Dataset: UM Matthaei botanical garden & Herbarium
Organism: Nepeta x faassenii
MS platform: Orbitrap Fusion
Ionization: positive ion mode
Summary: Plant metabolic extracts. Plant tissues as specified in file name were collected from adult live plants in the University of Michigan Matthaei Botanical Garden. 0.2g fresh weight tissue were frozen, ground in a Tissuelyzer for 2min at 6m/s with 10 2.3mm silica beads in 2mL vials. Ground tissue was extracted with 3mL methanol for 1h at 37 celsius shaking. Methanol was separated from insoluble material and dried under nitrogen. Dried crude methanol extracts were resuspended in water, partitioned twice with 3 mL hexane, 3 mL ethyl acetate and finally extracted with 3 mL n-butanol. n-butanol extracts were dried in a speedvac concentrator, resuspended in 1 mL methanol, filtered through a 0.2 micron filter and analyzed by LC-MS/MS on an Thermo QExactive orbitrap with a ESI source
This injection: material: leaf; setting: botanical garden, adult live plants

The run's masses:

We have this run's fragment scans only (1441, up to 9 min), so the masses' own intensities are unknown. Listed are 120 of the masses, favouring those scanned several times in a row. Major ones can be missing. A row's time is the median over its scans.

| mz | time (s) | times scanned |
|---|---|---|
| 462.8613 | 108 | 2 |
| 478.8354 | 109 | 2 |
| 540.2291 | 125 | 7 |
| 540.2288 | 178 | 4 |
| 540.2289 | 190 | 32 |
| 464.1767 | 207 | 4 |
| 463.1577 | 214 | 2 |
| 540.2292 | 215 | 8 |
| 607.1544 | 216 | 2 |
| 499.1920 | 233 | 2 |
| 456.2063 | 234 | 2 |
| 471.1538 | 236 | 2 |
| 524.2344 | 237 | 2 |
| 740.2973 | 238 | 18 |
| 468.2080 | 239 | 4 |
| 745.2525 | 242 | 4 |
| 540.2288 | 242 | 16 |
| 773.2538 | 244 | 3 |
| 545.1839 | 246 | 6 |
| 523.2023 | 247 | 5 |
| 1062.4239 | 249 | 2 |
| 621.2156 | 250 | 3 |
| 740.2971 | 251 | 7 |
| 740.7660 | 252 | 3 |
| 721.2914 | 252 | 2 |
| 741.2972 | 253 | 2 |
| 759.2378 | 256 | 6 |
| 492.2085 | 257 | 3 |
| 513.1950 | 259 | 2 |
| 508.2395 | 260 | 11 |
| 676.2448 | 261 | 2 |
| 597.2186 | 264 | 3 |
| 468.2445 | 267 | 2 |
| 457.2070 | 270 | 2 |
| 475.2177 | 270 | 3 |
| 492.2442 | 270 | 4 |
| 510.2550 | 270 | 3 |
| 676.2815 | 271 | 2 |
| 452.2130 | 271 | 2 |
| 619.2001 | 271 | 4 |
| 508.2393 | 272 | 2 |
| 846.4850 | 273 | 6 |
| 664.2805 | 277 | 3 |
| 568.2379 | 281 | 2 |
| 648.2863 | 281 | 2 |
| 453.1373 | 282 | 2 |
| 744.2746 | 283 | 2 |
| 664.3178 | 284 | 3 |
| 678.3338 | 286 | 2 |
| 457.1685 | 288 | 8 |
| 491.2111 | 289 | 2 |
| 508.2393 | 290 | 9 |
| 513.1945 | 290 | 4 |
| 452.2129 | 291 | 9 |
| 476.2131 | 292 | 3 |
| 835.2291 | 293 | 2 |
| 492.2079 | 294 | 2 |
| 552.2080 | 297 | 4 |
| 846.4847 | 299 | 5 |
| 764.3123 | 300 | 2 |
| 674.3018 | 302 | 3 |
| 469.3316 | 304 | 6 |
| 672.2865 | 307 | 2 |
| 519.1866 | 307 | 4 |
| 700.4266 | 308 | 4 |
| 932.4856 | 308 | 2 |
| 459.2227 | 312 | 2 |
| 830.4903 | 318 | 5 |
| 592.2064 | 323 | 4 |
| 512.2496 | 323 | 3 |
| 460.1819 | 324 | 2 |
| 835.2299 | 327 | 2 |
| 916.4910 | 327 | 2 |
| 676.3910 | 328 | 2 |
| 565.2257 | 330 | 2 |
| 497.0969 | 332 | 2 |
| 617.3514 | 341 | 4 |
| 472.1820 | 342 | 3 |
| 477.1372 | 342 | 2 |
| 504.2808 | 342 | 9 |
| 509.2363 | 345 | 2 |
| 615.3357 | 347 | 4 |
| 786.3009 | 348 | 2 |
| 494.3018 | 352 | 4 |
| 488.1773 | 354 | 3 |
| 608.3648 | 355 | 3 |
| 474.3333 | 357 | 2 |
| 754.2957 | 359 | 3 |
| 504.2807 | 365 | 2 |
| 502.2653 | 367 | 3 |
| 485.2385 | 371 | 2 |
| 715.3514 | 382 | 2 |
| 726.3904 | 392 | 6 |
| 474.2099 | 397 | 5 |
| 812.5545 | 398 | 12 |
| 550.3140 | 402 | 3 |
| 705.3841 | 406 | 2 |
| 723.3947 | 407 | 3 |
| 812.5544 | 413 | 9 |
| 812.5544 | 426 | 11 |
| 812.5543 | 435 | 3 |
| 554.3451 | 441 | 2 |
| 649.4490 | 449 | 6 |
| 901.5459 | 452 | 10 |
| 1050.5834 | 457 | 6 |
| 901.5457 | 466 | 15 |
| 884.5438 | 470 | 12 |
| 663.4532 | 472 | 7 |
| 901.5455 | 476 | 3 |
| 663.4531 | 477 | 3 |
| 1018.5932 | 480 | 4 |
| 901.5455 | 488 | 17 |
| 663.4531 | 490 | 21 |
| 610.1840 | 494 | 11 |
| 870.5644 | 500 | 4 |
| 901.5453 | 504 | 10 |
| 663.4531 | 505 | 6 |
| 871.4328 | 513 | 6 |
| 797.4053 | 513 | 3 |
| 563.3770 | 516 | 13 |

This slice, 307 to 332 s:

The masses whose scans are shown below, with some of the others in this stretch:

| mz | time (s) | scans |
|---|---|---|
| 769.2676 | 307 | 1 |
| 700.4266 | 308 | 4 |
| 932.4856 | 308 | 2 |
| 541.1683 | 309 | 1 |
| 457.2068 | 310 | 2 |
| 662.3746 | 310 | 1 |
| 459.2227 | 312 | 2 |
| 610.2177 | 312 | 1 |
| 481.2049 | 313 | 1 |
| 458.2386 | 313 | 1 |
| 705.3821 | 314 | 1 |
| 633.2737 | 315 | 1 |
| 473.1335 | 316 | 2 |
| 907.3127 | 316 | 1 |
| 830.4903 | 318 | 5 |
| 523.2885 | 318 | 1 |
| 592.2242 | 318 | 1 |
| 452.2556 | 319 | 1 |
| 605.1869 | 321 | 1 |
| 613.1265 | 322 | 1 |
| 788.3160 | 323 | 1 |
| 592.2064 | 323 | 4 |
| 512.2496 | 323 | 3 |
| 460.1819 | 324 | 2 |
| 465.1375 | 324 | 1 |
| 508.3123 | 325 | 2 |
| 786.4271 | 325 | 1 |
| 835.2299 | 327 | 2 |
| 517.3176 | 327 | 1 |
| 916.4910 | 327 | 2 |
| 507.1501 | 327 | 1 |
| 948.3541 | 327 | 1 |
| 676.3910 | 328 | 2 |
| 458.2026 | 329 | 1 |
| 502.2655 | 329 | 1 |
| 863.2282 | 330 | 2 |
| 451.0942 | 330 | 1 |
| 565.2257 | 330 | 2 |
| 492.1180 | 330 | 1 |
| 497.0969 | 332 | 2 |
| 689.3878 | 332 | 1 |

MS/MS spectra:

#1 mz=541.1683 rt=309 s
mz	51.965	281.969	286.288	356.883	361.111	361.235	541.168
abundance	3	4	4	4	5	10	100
Best ion formula, uncertain: C26H30NaO11+. A better scan would help confirm this.

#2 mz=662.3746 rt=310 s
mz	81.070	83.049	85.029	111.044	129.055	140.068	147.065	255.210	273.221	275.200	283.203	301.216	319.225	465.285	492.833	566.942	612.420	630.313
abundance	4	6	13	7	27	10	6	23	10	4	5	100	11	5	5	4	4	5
Ion C32H56NO13+, likely [M+NH4]+ of C32H52O13; structure open. Class: Prenol lipids.
Assigned peaks:
465.285: C26H41O7+
301.216: C20H29O2+
275.200: C18H27O2+
273.221: C19H29O+
255.210: C19H27+
147.065: C6H11O4+
129.055: C6H9O3+
111.044: C6H7O2+
85.029: C4H5O2+
83.049: C5H7O+
81.070: C6H9+

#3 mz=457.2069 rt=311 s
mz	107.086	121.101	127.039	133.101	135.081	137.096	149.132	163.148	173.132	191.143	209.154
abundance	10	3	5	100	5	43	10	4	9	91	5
The ion is C22H33O10+.
Assigned peaks:
209.154: C13H21O2+
191.143: C13H19O+
173.132: C13H17+
149.132: C11H17+
137.096: C9H13O+
135.081: C9H11O+
133.101: C10H13+
127.039: C6H7O3+
107.086: C8H11+

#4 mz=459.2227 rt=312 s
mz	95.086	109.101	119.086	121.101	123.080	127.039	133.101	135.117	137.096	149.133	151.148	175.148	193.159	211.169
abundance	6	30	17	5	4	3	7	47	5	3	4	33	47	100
[M+H]+ of C22H34O10; a weak lead is CC1=CC(=O)CC(C)(C)C1CCC(C)OC1OC(COC(=O)CC(=O)O)C(O)C(O)C1O or something close to it.
Assigned peaks:
211.169: C13H23O2+
193.159: C13H21O+
175.148: C13H19+
137.096: C9H13O+
135.117: C10H15+
133.101: C10H13+
121.101: C9H13+
119.086: C9H11+
109.101: C8H13+
95.086: C7H11+

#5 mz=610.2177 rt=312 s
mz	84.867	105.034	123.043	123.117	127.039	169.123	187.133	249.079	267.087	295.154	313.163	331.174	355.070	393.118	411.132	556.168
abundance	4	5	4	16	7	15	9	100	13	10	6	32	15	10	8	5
By mass alone: 169.123 C10H17O2+, 127.039 C6H7O3+, 123.117 C9H15+. No confident formula. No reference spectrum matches.

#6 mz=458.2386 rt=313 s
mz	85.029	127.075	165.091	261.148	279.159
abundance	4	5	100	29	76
Ion C22H36NO9+, likely [M+NH4]+ of C22H32O9; structure open. Class: Organooxygen compounds.
Assigned peaks:
279.159: C16H23O4+
261.148: C16H21O3+
165.091: C10H13O2+
127.075: C7H11O2+
85.029: C4H5O2+

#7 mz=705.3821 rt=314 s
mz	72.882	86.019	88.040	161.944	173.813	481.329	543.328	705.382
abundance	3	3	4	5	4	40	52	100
The ion is C36H58NaO12+.
Assigned peaks:
705.382: C36H58NaO12+ precursor
543.328: C30H48NaO7+
481.329: C29H46NaO4+
Structure candidates for C36H58O12 [M+Na]+, most likely first:
CC1(C)CCC2(C(=O)OC3OC(CO)C(O)C(O)C3O)CCC3(C)C(=CCC4C5(C)CC(O)C(O)C(C)(CO)C5C(O)CC43C)C2C1O (18%)
CC1(C)CCC2(C(=O)OC3OC(CO)C(O)C(O)C3O)CCC3(C)C(=CCC4C5(C)CC(O)C(O)C(CO)(CO)C5CCC43C)C2C1O (6%)
CC1(O)C(CO)CCC2(C(=O)OC3OC(CO)C(O)C(O)C3O)CCC3(C)C(=CCC4C5(C)CC(O)C(O)C(C)(CO)C5CCC43C)C21 (3%)
CC1CCC2(C(=O)OC3OC(CO)C(O)C(O)C3O)CCC3(C)C(=CCC4C5(C)CC(O)C(O)C(CO)(CO)C5CCC43C)C2C1(C)O (3%)
none of these (70%)

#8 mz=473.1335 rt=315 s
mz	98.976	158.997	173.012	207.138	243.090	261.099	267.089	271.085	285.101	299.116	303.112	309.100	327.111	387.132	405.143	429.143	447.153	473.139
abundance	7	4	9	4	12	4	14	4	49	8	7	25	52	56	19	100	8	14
Neutral losses: CO2 to 429.143, C3H2O3 to 387.132. No confident formula. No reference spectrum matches.

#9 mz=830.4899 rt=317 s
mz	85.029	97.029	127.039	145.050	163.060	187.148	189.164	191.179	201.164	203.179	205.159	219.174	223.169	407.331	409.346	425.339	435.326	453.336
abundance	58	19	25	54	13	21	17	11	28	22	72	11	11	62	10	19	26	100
[M+NH4]+ of C42H68O15; a weak lead is CC1(C)CCC2(C(=O)OC3OC(CO)C(O)C(O)C3OC3OC(CO)C(O)C(O)C3O)CCC3(C)C(=CCC4C5(C)CC(O)C(O)C(C)(C)C5CCC43C)C2C1O or something close to it.
Assigned peaks:
453.336: C30H45O3+
435.326: C30H43O2+
409.346: C29H45O+
407.331: C29H43O+
223.169: C14H23O2+
219.174: C15H23O+
205.159: C14H21O+
203.179: C15H23+
201.164: C15H21+
191.179: C14H23+
189.164: C14H21+
187.148: C14H19+
163.060: C6H11O5+
145.050: C6H9O4+
127.039: C6H7O3+
97.029: C5H5O2+
85.029: C4H5O2+
Structure candidates for C42H68O15 [M+NH4]+, most likely first:
CC1(C)CCC2(C(=O)OC3OC(CO)C(O)C(O)C3OC3OC(CO)C(O)C(O)C3O)CCC3(C)C(=CCC4C5(C)CC(O)C(O)C(C)(C)C5CCC43C)C2C1O (33%)
CC1(C)CCC2(C(=O)OC3OC(COC4OC(CO)C(O)C(O)C4O)C(O)C(O)C3O)CCC3(C)C(=CCC4C5(C)CC(O)C(O)C(C)(C)C5CCC43C)C2C1O (3%)
none of these (64%)

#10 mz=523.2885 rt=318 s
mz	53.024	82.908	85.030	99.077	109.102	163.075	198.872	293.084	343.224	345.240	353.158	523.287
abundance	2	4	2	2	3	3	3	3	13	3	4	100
Best ion formula, uncertain: C26H44NaO9+.
Assigned peaks:
523.287: C26H44NaO9+ precursor
345.240: C20H34NaO3+
343.224: C20H32NaO3+
293.084: C9H18NaO9+
163.075: C10H11O2+
109.102: C8H13+

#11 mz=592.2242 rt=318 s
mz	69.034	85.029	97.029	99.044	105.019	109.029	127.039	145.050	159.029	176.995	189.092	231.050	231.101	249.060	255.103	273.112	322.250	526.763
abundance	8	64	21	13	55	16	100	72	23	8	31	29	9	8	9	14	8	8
Ion C25H38NO15+, likely [M+NH4]+ of C25H34O15; structure open.
Assigned peaks:
273.112: C16H17O4+
249.060: C9H13O8+
231.101: C14H15O3+
231.050: C9H11O7+
189.092: C12H13O2+
159.029: C6H7O5+
145.050: C6H9O4+
127.039: C6H7O3+
109.029: C6H5O2+
105.019: C3H5O4+
99.044: C5H7O2+
97.029: C5H5O2+
85.029: C4H5O2+
69.034: C4H5O+

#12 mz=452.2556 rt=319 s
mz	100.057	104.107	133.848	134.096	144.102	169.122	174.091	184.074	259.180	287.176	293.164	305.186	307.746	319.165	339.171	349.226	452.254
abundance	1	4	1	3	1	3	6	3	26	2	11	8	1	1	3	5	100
Ion C26H34N3O4+, likely [M+H]+ of C26H33N3O4; structure open. Class: Carboxylic acids and derivatives.
Assigned peaks:
452.254: C26H34N3O4+ precursor
349.226: C20H31NO4+•
339.171: C20H23N2O3+
319.165: C17H23N2O4+
305.186: C17H25N2O3+
293.164: C19H21N2O+
287.176: C17H23N2O2+
259.180: C16H23N2O+
174.091: C11H12NO+
169.122: C10H17O2+
134.096: C9H12N+
104.107: C5H14NO+

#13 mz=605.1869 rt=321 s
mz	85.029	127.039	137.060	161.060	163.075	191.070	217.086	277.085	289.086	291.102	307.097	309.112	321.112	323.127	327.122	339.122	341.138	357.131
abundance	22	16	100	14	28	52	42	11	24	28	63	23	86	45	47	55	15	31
Ion C29H33O14+, likely [M+H]+ of C29H32O14; structure open.
Assigned peaks:
341.138: C20H21O5+
339.122: C20H19O5+
327.122: C19H19O5+
323.127: C20H19O4+
321.112: C20H17O4+
309.112: C19H17O4+
307.097: C19H15O4+
291.102: C19H15O3+
289.086: C19H13O3+
277.085: C18H13O3+
217.086: C13H13O3+
191.070: C11H11O3+
163.075: C10H11O2+
161.060: C10H9O2+
137.060: C8H9O2+
127.039: C6H7O3+
85.029: C4H5O2+

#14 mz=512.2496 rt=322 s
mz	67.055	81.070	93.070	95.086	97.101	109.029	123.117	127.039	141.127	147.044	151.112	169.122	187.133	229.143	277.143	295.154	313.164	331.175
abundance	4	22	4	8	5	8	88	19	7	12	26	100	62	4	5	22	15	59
Ion C25H38NO10+, likely [M+NH4]+ of C25H34O10; structure open.
Assigned peaks:
331.175: C16H27O7+
313.164: C16H25O6+
295.154: C16H23O5+
277.143: C16H21O4+
229.143: C12H21O4+
187.133: C10H19O3+
169.122: C10H17O2+
151.112: C10H15O+
147.044: C9H7O2+
141.127: C9H17O+
127.039: C6H7O3+
123.117: C9H15+
109.029: C6H5O2+
97.101: C7H13+
95.086: C7H11+
93.070: C7H9+
81.070: C6H9+

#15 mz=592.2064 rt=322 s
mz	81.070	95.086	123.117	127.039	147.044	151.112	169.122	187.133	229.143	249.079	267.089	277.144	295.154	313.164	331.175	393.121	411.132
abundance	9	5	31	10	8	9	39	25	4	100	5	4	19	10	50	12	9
By mass alone: 127.039 C6H7O3+, 123.117 C9H15+, 81.070 C6H9+. Candidate ion formulas, none certain: C25H38NO13S+, score 0.12. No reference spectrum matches.

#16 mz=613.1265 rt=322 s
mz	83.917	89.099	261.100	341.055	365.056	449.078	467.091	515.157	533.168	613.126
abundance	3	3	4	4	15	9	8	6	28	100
Neutral losses: SO3 to 533.168. Candidate ion formulas, none certain: C24H29N4O11S2+, score 0.17. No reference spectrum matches.

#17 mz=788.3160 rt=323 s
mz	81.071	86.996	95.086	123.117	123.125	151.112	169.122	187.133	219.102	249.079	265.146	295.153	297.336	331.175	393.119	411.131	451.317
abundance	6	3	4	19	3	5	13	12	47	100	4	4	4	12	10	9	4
By mass alone: 123.117 C9H15+, 81.071 C6H9+. No confident formula. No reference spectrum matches.

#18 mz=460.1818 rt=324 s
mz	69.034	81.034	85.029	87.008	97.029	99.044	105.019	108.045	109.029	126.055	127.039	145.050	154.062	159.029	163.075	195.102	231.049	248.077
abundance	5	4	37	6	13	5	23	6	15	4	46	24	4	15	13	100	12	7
Ion C20H30NO11+, likely [M+NH4]+ of C20H26O11; structure open.
Assigned peaks:
248.077: C9H14NO7+
231.049: C9H11O7+
195.102: C11H15O3+
163.075: C10H11O2+
159.029: C6H7O5+
145.050: C6H9O4+
127.039: C6H7O3+
109.029: C6H5O2+
105.019: C3H5O4+
99.044: C5H7O2+
97.029: C5H5O2+
87.008: C3H3O3+
85.029: C4H5O2+
81.034: C5H5O+
69.034: C4H5O+
Structure candidates for C20H26O11 [M+NH4]+, most likely first:
C=CCc1cc(OC)c(OC2OC(COC(=O)CC(=O)O)C(O)C(O)C2O)c(OC)c1 (in silico) (11%)
none of these (89%)

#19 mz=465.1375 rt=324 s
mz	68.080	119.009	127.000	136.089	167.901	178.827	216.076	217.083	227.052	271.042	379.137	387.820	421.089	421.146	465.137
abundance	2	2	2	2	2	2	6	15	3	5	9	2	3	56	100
Appears at about the same time as scan 18, and the two masses fit one molecule, C20H26O11, as [M+NH4]+ there and [M+Na]+ here. That would make the ion C20H26NaO11+.
Assigned peaks:
465.137: C20H26NaO11+ precursor
421.146: C19H26NaO9+ (loss of CO2)
379.137: C17H24NaO8+ (loss of C3H2O3)
271.042: C9H12NaO8+
227.052: C8H12NaO6+
217.083: C11H14NaO3+
216.076: C11H13NaO3+•
127.000: C3H4NaO4+
Structure candidates for C20H26O11 [M+Na]+, most likely first:
CC=Cc1cc(OC)c(OC2OC(COC(=O)CC(=O)O)C(O)C(O)C2O)c(OC)c1 (in silico) (18%)
none of these (82%)

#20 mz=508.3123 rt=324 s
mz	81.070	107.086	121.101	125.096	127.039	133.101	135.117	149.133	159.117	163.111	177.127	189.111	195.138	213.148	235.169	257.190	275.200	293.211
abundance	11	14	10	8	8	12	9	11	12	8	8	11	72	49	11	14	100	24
Ion C24H46NO10+, likely [M+NH4]+ of C24H42O10; structure open.
Assigned peaks:
275.200: C18H27O2+
257.190: C18H25O+
235.169: C15H23O2+
213.148: C12H21O3+
195.138: C12H19O2+
189.111: C9H17O4+
177.127: C12H17O+
163.111: C11H15O+
159.117: C12H15+
149.133: C11H17+
135.117: C10H15+
133.101: C10H13+
127.039: C6H7O3+
125.096: C8H13O+
121.101: C9H13+
107.086: C8H11+
81.070: C6H9+

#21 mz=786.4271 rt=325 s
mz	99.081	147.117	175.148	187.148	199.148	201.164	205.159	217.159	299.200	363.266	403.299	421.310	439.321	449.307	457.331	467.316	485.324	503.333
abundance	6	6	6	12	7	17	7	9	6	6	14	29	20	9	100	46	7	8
Ion C39H64NO15+, likely [M+NH4]+ of C39H60O15; structure open.
Assigned peaks:
485.324: C30H45O5+
467.316: C30H43O4+
457.331: C29H45O4+
439.321: C29H43O3+
421.310: C29H41O2+
403.299: C29H39O+
299.200: C20H27O2+
217.159: C15H21O+
205.159: C14H21O+
201.164: C15H21+
199.148: C15H19+
187.148: C14H19+
175.148: C13H19+
147.117: C11H15+
99.081: C6H11O+

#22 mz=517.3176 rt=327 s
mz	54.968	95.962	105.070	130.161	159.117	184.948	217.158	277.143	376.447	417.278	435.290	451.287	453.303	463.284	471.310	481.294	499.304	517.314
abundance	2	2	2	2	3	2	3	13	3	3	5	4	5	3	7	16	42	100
Ion C30H45O7+, likely [M+H]+ of C30H44O7; structure open.
Assigned peaks:
517.314: C30H45O7+ precursor
499.304: C30H43O6+ (loss of H2O)
481.294: C30H41O5+ (loss of 2 H2O)
471.310: C29H43O5+ (loss of CH2O2)
463.284: C30H39O4+ (loss of 3 H2O)
453.303: C29H41O4+ (loss of CH2O2 + H2O)
451.287: C29H39O4+
435.290: C29H39O3+
417.278: C29H37O2+
277.143: C16H21O4+
217.158: C15H21O+
159.117: C12H15+
105.070: C8H9+

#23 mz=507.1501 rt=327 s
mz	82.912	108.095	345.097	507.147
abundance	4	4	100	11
Best ion formula, uncertain: C24H27O12+.
Assigned peaks:
507.147: C24H27O12+ precursor
345.097: C18H17O7+
Structure candidates for C24H26O12 [M+H]+, most likely first:
COc1cc2oc(-c3ccc(OC4OC(CO)C(O)C(O)C4O)cc3)c(OC)c(=O)c2c(O)c1OC (6%)
COc1cc(O)c2c(=O)cc(-c3cc(OC)c(OC4OC(CO)C(O)C(O)C4O)c(OC)c3)oc2c1 (6%)
Lethedoside c, COc1cc(OC2OC(CO)C(O)C(O)C2O)c2c(=O)cc(-c3cc(O)c(OC)c(OC)c3)oc2c1 (5%)
COc1cc(O)c2c(=O)c(OC)c(-c3ccc(OC)c(OC4OC(CO)C(O)C(O)C4O)c3)oc2c1 (4%)
COc1cc(-c2cc(=O)c3c(O)cc(OC4OC(CO)C(O)C(O)C4O)cc3o2)cc(OC)c1OC (3%)
none of these (76%)

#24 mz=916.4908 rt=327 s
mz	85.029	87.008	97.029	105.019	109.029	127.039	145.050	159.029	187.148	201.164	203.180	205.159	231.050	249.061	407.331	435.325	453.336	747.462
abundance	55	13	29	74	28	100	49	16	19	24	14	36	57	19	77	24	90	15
Ion C45H74NO18+, likely [M+NH4]+ of C45H70O18; structure open.
Assigned peaks:
453.336: C30H45O3+
435.325: C30H43O2+
407.331: C29H43O+
249.061: C9H13O8+
231.050: C9H11O7+
205.159: C14H21O+
203.180: C15H23+
201.164: C15H21+
187.148: C14H19+
159.029: C6H7O5+
145.050: C6H9O4+
127.039: C6H7O3+
109.029: C6H5O2+
105.019: C3H5O4+
97.029: C5H5O2+
87.008: C3H3O3+
85.029: C4H5O2+

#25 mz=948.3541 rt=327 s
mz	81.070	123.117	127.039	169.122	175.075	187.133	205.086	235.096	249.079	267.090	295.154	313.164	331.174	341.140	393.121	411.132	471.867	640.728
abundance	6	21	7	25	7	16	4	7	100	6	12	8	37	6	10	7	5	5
By mass alone: 127.039 C6H7O3+, 123.117 C9H15+, 81.070 C6H9+. No confident formula. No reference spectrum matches.

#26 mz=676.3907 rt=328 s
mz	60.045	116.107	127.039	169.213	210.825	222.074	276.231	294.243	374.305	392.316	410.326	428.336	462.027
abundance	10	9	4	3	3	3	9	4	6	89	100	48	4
Candidate ion formulas, none certain: C33H58NO13+, score 0.50. Assuming C33H58NO13+: assigned product ions: 428.336 C24H46NO5+, 410.326 C24H44NO4+, 392.316 C24H42NO3+, 374.305 C24H40NO2+, 294.243 C18H32NO2+, 276.231 C18H30NO+. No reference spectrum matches.

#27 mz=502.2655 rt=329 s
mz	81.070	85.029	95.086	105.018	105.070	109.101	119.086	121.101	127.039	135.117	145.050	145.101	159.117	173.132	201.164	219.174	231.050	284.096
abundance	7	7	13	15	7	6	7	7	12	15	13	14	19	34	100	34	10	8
Ion C24H40NO10+, likely [M+NH4]+ of C24H36O10; structure open. Class: Prenol lipids.
Assigned peaks:
231.050: C9H11O7+
219.174: C15H23O+
201.164: C15H21+
173.132: C13H17+
159.117: C12H15+
145.101: C11H13+
145.050: C6H9O4+
135.117: C10H15+
127.039: C6H7O3+
121.101: C9H13+
119.086: C9H11+
109.101: C8H13+
105.070: C8H9+
105.018: C3H5O4+
95.086: C7H11+
85.029: C4H5O2+
81.070: C6H9+

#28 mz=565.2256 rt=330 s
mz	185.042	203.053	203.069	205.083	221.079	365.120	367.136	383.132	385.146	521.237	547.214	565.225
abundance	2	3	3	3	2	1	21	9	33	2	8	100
Ion C26H38NaO12+, likely [M+Na]+ of C26H38O12; structure open.
Assigned peaks:
565.225: C26H38NaO12+ precursor
547.214: C26H36NaO11+ (loss of H2O)
521.237: C25H38NaO10+ (loss of CO2)
385.146: C16H26NaO9+
383.132: C16H24NaO9+
367.136: C16H24NaO8+
365.120: C16H22NaO8+
221.079: C10H14NaO4+
205.083: C10H14NaO3+
203.069: C10H12NaO3+
203.053: C6H12NaO6+
185.042: C6H10NaO5+

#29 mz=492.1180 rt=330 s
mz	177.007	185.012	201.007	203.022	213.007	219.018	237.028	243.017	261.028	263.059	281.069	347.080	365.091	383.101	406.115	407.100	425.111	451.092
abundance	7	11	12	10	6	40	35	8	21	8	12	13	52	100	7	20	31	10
Candidate ion formulas, none certain: C19H28NO10P2+, score 0.09; C19H26NO12S+, score 0.08. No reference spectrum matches.

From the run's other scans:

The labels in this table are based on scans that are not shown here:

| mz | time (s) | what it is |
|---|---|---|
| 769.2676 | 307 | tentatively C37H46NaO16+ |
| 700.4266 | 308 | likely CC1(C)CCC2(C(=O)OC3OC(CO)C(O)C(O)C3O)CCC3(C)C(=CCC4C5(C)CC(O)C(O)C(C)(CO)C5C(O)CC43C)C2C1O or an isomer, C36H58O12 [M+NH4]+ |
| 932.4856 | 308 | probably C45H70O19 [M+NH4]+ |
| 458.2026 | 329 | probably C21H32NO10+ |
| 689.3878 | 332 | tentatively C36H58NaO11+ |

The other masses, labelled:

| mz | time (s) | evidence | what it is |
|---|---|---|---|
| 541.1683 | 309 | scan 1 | tentatively C26H30NaO11+ |
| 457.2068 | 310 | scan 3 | C22H33O10+ |
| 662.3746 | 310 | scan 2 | probably C32H52O13 [M+NH4]+ |
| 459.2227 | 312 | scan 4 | tentatively CC1=CC(=O)CC(C)(C)C1CCC(C)OC1OC(COC(=O)CC(=O)O)C(O)C(O)C1O or an isomer, C22H34O10 [M+H]+ |
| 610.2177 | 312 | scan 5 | unassigned |
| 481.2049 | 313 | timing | probably [M+Na]+ of the molecule that gives 459.2227 (C22H34O10) |
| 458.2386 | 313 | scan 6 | probably C22H32O9 [M+NH4]+ |
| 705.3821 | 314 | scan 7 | C36H58NaO12+ |
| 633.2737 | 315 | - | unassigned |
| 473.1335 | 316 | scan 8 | unassigned |
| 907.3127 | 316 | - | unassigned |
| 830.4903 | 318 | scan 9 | tentatively CC1(C)CCC2(C(=O)OC3OC(CO)C(O)C(O)C3OC3OC(CO)C(O)C(O)C3O)CCC3(C)C(=CCC4C5(C)CC(O)C(O)C(C)(C)C5CCC43C)C2C1O or an isomer, C42H68O15 [M+NH4]+ |
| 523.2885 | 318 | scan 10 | tentatively C26H44NaO9+ |
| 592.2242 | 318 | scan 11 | probably C25H34O15 [M+NH4]+ |
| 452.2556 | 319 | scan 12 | probably C26H33N3O4 [M+H]+ |
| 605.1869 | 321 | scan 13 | probably C29H32O14 [M+H]+ |
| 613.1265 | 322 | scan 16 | unassigned |
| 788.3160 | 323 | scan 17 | unassigned |
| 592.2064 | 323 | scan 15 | unassigned |
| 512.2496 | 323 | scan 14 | probably C25H34O10 [M+NH4]+ |
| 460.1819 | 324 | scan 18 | probably C20H26O11 [M+NH4]+ |
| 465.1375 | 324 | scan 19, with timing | probably [M+Na]+ of the molecule that gives 460.1819 (C20H26O11) |
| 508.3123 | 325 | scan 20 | probably C24H42O10 [M+NH4]+ |
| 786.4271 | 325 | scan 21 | probably C39H60O15 [M+NH4]+ |
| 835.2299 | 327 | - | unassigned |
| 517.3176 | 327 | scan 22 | probably C30H44O7 [M+H]+ |
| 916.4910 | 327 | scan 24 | probably C45H70O18 [M+NH4]+ |
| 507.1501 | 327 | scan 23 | tentatively C24H27O12+ |
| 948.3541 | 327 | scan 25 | unassigned |
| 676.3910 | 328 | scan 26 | unassigned |
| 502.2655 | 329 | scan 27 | probably C24H36O10 [M+NH4]+ |
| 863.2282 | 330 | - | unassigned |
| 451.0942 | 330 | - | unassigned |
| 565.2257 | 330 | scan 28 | probably C26H38O12 [M+Na]+ |
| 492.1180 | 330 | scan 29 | unassigned |
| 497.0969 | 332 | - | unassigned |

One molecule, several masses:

- At 312 s, 2 masses probably come from one molecule, tentatively CC1=CC(=O)CC(C)(C)C1CCC(C)OC1OC(COC(=O)CC(=O)O)C(O)C(O)C1O or an isomer (C22H34O10): 459.2227 [M+H]+ and 481.2049 [M+Na]+.
- At 324 s, 2 masses probably come from one molecule, C20H26O11: 460.1819 [M+NH4]+ and 465.1375 [M+Na]+.